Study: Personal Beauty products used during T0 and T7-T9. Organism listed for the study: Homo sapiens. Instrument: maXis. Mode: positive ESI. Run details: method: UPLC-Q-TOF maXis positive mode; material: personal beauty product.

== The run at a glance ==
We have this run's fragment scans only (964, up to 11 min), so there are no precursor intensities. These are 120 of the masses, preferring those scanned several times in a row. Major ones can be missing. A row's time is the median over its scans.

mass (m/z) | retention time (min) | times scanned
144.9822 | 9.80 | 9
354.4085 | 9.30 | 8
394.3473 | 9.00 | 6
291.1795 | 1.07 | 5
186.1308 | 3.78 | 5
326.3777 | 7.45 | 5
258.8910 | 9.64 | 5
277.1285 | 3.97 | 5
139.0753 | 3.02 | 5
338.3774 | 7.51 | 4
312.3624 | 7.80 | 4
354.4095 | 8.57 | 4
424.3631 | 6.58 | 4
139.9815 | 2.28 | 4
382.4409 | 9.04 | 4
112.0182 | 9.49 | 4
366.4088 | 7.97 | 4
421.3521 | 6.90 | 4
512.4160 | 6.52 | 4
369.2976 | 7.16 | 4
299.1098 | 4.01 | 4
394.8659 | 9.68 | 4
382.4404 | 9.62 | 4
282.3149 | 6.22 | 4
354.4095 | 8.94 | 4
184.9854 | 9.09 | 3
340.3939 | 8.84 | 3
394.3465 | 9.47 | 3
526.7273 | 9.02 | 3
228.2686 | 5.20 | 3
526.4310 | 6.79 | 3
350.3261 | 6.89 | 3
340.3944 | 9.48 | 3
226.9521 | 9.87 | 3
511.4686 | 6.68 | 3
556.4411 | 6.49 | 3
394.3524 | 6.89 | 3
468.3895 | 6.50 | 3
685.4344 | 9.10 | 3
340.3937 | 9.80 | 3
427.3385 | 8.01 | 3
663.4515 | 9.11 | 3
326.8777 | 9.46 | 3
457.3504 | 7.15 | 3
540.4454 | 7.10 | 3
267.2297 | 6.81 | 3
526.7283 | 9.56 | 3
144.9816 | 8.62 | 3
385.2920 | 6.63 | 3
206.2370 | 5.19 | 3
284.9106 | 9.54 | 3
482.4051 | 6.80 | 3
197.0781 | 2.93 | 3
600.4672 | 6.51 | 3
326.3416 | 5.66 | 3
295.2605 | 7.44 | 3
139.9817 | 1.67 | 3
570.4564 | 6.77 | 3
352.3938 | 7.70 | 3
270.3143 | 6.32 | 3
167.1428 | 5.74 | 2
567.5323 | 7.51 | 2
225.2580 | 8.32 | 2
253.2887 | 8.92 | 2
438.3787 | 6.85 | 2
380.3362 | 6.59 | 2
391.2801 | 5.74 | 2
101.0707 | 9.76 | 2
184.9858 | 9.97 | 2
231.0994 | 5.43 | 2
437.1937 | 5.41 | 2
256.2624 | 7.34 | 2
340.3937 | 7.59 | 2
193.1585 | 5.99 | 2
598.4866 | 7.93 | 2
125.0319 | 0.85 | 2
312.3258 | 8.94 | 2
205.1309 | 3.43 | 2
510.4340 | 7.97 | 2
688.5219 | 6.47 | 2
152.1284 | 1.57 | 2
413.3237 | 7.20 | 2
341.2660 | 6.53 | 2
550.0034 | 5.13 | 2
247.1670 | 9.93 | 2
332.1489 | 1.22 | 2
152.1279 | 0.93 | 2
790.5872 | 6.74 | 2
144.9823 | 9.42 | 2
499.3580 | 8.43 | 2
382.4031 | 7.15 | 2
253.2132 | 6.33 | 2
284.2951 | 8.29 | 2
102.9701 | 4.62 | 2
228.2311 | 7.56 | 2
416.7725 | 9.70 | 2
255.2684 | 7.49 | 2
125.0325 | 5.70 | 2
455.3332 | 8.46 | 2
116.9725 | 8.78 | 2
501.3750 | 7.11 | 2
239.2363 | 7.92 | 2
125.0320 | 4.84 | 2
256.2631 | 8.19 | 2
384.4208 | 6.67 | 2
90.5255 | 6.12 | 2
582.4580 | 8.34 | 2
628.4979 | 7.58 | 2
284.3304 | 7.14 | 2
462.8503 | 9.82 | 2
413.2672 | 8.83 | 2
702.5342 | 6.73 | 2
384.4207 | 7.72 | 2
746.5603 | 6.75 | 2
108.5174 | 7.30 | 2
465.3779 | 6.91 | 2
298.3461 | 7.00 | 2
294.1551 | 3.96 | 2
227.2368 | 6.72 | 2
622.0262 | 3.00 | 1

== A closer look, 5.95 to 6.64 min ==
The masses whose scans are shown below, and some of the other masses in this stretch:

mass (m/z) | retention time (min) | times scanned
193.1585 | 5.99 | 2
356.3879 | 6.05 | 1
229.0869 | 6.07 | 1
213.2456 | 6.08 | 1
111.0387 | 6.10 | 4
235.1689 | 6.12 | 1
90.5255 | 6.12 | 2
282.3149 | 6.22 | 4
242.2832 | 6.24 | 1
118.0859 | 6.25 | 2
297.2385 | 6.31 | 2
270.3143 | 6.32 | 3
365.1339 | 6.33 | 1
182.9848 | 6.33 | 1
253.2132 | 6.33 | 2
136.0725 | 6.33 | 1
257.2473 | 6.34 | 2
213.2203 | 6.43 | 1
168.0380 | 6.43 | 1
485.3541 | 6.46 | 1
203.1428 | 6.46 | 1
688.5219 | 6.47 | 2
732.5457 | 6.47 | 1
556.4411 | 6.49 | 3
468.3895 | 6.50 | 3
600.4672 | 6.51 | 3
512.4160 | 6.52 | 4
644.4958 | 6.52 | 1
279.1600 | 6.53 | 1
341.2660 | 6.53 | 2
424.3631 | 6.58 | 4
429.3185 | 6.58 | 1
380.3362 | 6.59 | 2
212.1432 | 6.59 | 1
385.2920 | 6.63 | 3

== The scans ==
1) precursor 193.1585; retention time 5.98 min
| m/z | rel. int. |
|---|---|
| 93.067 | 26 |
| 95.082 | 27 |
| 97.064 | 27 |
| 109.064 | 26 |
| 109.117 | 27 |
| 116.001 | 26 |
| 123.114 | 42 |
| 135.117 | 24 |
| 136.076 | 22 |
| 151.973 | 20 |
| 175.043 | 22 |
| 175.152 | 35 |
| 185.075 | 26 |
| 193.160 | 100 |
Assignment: Ion formula C13H21O+; adduct and structure open. Some main peaks are unassigned, so the spectrum may be mixed.

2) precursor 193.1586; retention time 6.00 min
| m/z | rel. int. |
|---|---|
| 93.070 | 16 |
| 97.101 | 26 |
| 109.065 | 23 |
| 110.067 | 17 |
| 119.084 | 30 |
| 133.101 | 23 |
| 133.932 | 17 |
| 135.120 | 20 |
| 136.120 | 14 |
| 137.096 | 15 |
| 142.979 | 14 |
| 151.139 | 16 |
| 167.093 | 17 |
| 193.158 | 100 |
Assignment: Ion formula C13H21O+; adduct and structure open.

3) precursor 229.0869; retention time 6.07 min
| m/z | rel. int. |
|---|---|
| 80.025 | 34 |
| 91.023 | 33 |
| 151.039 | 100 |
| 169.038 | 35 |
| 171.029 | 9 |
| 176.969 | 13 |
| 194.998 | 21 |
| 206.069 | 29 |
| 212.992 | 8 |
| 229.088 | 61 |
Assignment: Best ion formula, uncertain: C14H13O3+.
Chance of each structure for C14H12O3 [M+H]+: 0.15 oxybenzone, COc1ccc(C(=O)c2ccccc2)c(O)c1; 0.85 none of these
Peaks: 151.039 C8H7O3+ loss of C6H6; 229.088 precursor

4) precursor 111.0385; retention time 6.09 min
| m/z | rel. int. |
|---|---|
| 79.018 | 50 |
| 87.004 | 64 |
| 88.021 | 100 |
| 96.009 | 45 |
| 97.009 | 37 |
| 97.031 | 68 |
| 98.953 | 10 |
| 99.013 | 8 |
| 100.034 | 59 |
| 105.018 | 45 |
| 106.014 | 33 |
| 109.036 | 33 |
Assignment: Unassigned.

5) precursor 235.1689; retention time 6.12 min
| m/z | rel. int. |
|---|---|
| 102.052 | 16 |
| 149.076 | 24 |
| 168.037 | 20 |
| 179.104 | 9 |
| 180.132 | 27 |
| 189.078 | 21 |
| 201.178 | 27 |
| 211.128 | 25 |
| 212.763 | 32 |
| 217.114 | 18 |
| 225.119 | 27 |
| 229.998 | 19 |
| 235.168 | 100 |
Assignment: Best ion formula, uncertain: C15H23O2+. This scan alone may not settle the call. Some main peaks are unassigned, so the spectrum may be mixed.

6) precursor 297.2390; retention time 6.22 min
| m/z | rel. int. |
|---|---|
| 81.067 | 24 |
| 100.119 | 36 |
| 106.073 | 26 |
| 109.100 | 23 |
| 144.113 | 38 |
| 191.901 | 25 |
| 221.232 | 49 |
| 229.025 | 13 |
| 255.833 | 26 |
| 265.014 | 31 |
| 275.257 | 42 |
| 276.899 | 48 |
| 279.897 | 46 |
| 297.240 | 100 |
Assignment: Best ion formula, uncertain: C16H34NaO3+. Another ion of the same compound would help confirm this. Some main peaks are unassigned, so the spectrum may be mixed.

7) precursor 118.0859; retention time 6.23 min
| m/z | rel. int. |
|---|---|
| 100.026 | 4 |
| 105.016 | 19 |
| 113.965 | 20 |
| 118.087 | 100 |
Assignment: Best ion formula, uncertain: C5H12NO2+. This scan alone may not settle the call.

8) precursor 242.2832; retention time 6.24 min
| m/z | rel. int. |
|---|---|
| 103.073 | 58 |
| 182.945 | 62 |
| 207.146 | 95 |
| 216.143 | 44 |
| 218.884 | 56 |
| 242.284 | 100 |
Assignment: Best ion formula, uncertain: C16H36N+. This scan alone may not settle the call. Some main peaks are unassigned, so the spectrum may be mixed.

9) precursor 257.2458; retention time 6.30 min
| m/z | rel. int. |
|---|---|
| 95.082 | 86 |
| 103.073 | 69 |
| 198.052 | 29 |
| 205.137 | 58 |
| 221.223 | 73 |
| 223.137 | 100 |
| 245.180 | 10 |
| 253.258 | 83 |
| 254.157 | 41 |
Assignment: Best ion formula, uncertain: C16H33O2+. This scan alone may not settle the call.

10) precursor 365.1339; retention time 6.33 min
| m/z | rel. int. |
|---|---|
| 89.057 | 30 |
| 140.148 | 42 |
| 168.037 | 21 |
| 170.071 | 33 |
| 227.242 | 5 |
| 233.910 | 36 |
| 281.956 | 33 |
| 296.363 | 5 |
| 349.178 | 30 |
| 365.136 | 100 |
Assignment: Best ion formula, uncertain: C20H22NaO5+. Another ion of the same compound would help confirm this.

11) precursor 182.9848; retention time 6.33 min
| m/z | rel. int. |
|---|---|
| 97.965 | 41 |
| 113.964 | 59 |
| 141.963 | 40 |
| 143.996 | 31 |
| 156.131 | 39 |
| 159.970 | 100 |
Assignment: Likely inorganic or metal-containing ion.

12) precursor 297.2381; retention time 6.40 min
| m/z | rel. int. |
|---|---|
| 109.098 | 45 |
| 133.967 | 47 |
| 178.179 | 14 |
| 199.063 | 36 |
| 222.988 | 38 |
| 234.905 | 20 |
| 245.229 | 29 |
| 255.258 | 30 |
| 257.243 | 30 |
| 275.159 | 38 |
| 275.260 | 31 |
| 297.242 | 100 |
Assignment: Best ion formula, uncertain: C16H34NaO3+. Another ion of the same compound would help confirm this.

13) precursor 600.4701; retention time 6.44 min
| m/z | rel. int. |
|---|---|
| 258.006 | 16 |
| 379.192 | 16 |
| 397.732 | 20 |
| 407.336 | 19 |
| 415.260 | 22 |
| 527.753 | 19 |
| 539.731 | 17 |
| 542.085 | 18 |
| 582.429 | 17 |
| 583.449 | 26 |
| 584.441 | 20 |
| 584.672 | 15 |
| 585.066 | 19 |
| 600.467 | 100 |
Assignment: Ion formula C30H66NO10+; adduct and structure open. This scan alone may not settle the call. Some main peaks are unassigned, so the spectrum may be mixed.

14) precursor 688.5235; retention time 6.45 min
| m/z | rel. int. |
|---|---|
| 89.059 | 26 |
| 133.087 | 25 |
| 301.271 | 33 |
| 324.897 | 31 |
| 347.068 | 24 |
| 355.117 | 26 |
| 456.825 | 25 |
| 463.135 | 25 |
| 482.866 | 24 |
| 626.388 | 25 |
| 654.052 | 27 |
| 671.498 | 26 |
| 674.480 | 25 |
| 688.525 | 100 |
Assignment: Losses from the precursor: NH3 to 671.498.

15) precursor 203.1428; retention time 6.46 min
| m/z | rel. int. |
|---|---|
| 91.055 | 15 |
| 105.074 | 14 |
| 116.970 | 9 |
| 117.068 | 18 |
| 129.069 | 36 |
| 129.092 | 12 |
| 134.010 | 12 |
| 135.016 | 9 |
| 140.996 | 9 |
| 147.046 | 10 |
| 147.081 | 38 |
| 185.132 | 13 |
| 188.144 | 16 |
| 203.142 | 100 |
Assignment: Ion C14H19O+, likely [M+H]+ of C14H18O; structure open.

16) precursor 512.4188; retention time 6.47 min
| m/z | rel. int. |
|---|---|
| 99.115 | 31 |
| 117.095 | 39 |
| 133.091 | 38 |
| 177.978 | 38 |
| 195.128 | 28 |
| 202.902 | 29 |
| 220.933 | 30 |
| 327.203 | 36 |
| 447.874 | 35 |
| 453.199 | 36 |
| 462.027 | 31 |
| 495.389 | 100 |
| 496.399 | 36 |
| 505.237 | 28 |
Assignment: Ion formula C26H58NO8+; adduct and structure open. This scan alone may not settle the call. Some main peaks are unassigned, so the spectrum may be mixed.

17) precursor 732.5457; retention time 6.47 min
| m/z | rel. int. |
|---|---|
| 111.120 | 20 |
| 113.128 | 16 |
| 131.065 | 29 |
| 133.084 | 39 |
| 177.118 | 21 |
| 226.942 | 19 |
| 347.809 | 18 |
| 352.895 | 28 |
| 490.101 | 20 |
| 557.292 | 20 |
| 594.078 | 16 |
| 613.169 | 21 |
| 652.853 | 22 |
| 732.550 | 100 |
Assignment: Not annotated.

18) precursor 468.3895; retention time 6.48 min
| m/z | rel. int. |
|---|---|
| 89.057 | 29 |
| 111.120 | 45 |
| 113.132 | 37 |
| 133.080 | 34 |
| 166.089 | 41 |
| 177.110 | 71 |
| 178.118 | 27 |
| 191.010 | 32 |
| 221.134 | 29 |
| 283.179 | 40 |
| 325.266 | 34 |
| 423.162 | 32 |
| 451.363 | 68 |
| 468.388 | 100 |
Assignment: Best ion formula, uncertain: C24H54NO7+. This scan alone may not settle the call. Some main peaks are unassigned, so the spectrum may be mixed.

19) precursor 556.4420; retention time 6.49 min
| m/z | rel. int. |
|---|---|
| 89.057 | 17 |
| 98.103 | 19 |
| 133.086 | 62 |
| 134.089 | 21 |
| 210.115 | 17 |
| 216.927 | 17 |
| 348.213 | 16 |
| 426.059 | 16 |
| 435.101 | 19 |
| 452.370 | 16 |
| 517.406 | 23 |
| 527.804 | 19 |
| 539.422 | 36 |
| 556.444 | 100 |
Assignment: Best ion formula, uncertain: C28H62NO9+.

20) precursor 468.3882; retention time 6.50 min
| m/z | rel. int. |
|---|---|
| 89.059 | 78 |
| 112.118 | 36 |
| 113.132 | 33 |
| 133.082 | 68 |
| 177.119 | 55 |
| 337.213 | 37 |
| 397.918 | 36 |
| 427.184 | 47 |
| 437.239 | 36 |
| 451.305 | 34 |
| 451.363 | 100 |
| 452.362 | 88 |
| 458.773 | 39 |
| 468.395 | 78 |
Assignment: Losses from the precursor: NH3 to 451.363.

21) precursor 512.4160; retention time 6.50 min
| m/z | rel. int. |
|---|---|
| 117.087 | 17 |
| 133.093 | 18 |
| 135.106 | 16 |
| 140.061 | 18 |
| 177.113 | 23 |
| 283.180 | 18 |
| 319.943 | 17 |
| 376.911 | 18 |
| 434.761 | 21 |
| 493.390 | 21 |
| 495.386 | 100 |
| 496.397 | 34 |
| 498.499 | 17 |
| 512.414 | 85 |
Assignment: Best ion formula, uncertain: C26H58NO8+. This scan alone may not settle the call. Some main peaks are unassigned, so the spectrum may be mixed.

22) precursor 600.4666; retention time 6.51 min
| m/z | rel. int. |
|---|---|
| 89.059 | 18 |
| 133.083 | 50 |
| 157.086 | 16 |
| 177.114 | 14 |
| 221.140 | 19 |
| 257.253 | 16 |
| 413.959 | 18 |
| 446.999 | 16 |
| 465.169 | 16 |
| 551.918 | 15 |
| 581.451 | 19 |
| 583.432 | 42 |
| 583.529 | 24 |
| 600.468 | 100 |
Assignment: Ion formula C30H66NO10+; adduct and structure open.

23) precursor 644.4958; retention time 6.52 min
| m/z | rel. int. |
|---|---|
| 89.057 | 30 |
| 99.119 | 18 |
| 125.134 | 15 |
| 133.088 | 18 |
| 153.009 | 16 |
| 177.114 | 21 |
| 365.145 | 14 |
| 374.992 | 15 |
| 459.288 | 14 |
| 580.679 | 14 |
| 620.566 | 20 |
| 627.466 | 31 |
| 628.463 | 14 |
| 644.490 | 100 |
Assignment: Best ion formula, uncertain: C32H70NO11+. Some main peaks are unassigned, so the spectrum may be mixed.

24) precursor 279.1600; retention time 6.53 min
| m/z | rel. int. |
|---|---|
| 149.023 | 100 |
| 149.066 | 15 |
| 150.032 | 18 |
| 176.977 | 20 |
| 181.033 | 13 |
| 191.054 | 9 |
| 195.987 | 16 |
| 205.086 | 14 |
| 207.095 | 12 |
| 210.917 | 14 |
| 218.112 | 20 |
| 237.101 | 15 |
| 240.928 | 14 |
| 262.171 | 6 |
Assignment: Tentatively Dibutyl phthalate, CCCCOC(=O)c1ccccc1C(=O)OCCCC or a related isomer (C16H22O4, [M+H]+). Some main peaks are unassigned, so the spectrum may be mixed.

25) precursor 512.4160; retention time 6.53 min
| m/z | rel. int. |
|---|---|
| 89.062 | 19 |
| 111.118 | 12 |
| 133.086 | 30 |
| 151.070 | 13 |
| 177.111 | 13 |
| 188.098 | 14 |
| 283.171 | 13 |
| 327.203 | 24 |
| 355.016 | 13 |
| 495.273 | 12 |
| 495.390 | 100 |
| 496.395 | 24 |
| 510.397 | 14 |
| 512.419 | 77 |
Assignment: Tentatively Dodecylheptaglycol, CCCCCCCCCCCCOCCOCCOCCOCCOCCOCCOCCO or a related isomer (C26H54O8, [M+NH4]+).

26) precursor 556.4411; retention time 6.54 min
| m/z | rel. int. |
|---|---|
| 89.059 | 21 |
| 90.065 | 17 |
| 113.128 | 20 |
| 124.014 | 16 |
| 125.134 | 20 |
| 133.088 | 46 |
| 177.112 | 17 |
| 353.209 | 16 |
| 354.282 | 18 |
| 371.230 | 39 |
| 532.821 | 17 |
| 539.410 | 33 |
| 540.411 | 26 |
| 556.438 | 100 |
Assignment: Best ion formula, uncertain: C28H62NO9+.

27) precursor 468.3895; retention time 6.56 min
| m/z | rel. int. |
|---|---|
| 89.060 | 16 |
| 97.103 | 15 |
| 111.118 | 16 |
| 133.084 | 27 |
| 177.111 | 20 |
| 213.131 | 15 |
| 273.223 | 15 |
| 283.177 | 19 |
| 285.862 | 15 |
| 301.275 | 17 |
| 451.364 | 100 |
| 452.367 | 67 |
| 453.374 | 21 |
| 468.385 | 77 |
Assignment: Best ion formula, uncertain: C24H54NO7+. The call may need more than this one scan.

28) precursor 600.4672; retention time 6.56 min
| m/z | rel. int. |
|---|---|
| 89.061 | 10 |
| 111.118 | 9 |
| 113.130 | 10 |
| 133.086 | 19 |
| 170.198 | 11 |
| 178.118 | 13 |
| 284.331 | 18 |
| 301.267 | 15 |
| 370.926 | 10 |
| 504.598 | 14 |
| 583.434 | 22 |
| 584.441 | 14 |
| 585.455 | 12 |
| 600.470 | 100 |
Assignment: Best ion formula, uncertain: C30H66NO10+.

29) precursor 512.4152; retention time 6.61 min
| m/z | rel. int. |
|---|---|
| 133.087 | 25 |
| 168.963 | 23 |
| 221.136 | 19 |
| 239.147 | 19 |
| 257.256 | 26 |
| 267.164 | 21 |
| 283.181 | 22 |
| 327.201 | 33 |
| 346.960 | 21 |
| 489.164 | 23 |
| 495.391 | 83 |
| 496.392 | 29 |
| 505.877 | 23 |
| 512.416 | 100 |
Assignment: Best ion formula, uncertain: C26H58NO8+. This scan alone may not settle the call. Some main peaks are unassigned, so the spectrum may be mixed.

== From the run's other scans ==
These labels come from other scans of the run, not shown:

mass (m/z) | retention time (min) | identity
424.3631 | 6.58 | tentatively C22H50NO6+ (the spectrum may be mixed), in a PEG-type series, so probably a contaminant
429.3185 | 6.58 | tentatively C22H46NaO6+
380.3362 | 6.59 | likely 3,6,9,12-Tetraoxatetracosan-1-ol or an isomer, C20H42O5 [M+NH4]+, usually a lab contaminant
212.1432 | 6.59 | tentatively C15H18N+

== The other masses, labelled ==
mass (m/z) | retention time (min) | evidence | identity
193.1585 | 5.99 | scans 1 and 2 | probably C13H21O+ (the spectrum may be mixed)
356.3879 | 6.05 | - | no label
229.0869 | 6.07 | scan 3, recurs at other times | tentatively C14H13O3+ (perhaps background, or a peak's tail)
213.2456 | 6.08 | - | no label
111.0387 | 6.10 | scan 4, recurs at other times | no label (perhaps background, or a peak's tail)
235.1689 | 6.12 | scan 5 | tentatively C15H23O2+ (the spectrum may be mixed)
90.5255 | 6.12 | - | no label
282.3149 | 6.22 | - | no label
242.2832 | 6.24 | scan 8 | tentatively C16H36N+ (the spectrum may be mixed)
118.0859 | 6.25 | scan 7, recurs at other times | tentatively C5H12NO2+ (perhaps background, or a peak's tail)
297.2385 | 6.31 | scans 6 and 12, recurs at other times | tentatively C16H34NaO3+ (the spectrum may be mixed) (perhaps background, or a peak's tail)
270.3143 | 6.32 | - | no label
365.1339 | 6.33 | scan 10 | tentatively C20H22NaO5+
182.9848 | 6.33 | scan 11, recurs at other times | probably an inorganic or metal-containing ion (perhaps background, or a peak's tail)
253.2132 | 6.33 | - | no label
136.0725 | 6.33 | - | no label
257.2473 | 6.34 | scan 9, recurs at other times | tentatively C16H33O2+ (perhaps background, or a peak's tail)
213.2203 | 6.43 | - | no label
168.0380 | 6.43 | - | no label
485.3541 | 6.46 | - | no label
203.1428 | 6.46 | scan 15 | probably C14H18O [M+H]+
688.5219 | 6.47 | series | likely an ethoxylated polymer, in a series 44.026 Da apart in neutral mass
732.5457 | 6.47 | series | likely an ethoxylated polymer, in a series 44.026 Da apart in neutral mass
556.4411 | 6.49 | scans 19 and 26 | tentatively C28H62NO9+, in a PEG-type series, so probably a contaminant
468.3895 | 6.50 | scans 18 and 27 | tentatively C24H54NO7+ (the spectrum may be mixed), in a PEG-type series, so probably a contaminant
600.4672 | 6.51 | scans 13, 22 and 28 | probably C30H66NO10+ (the spectrum may be mixed), in a PEG-type series, so probably a contaminant
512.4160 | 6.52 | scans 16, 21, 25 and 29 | tentatively Dodecylheptaglycol or an isomer, C26H54O8 [M+NH4]+, usually a lab contaminant
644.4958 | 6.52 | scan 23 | tentatively C32H70NO11+ (the spectrum may be mixed), in a PEG-type series, so probably a contaminant
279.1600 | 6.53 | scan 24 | tentatively Dibutyl phthalate or an isomer, C16H22O4 [M+H]+ (the spectrum may be mixed), usually a lab contaminant
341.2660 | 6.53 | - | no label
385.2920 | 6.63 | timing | probably [M+Na]+ of the molecule that gives 380.3362 (likely 3,6,9,12-Tetraoxatetracosan-1-ol or an isomer), usually a lab contaminant

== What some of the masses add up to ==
- At 6.59 min, 2 masses probably come from one molecule, likely 3,6,9,12-Tetraoxatetracosan-1-ol or an isomer (C20H42O5), usually a lab contaminant: 380.3362 [M+NH4]+ and 385.2920 [M+Na]+.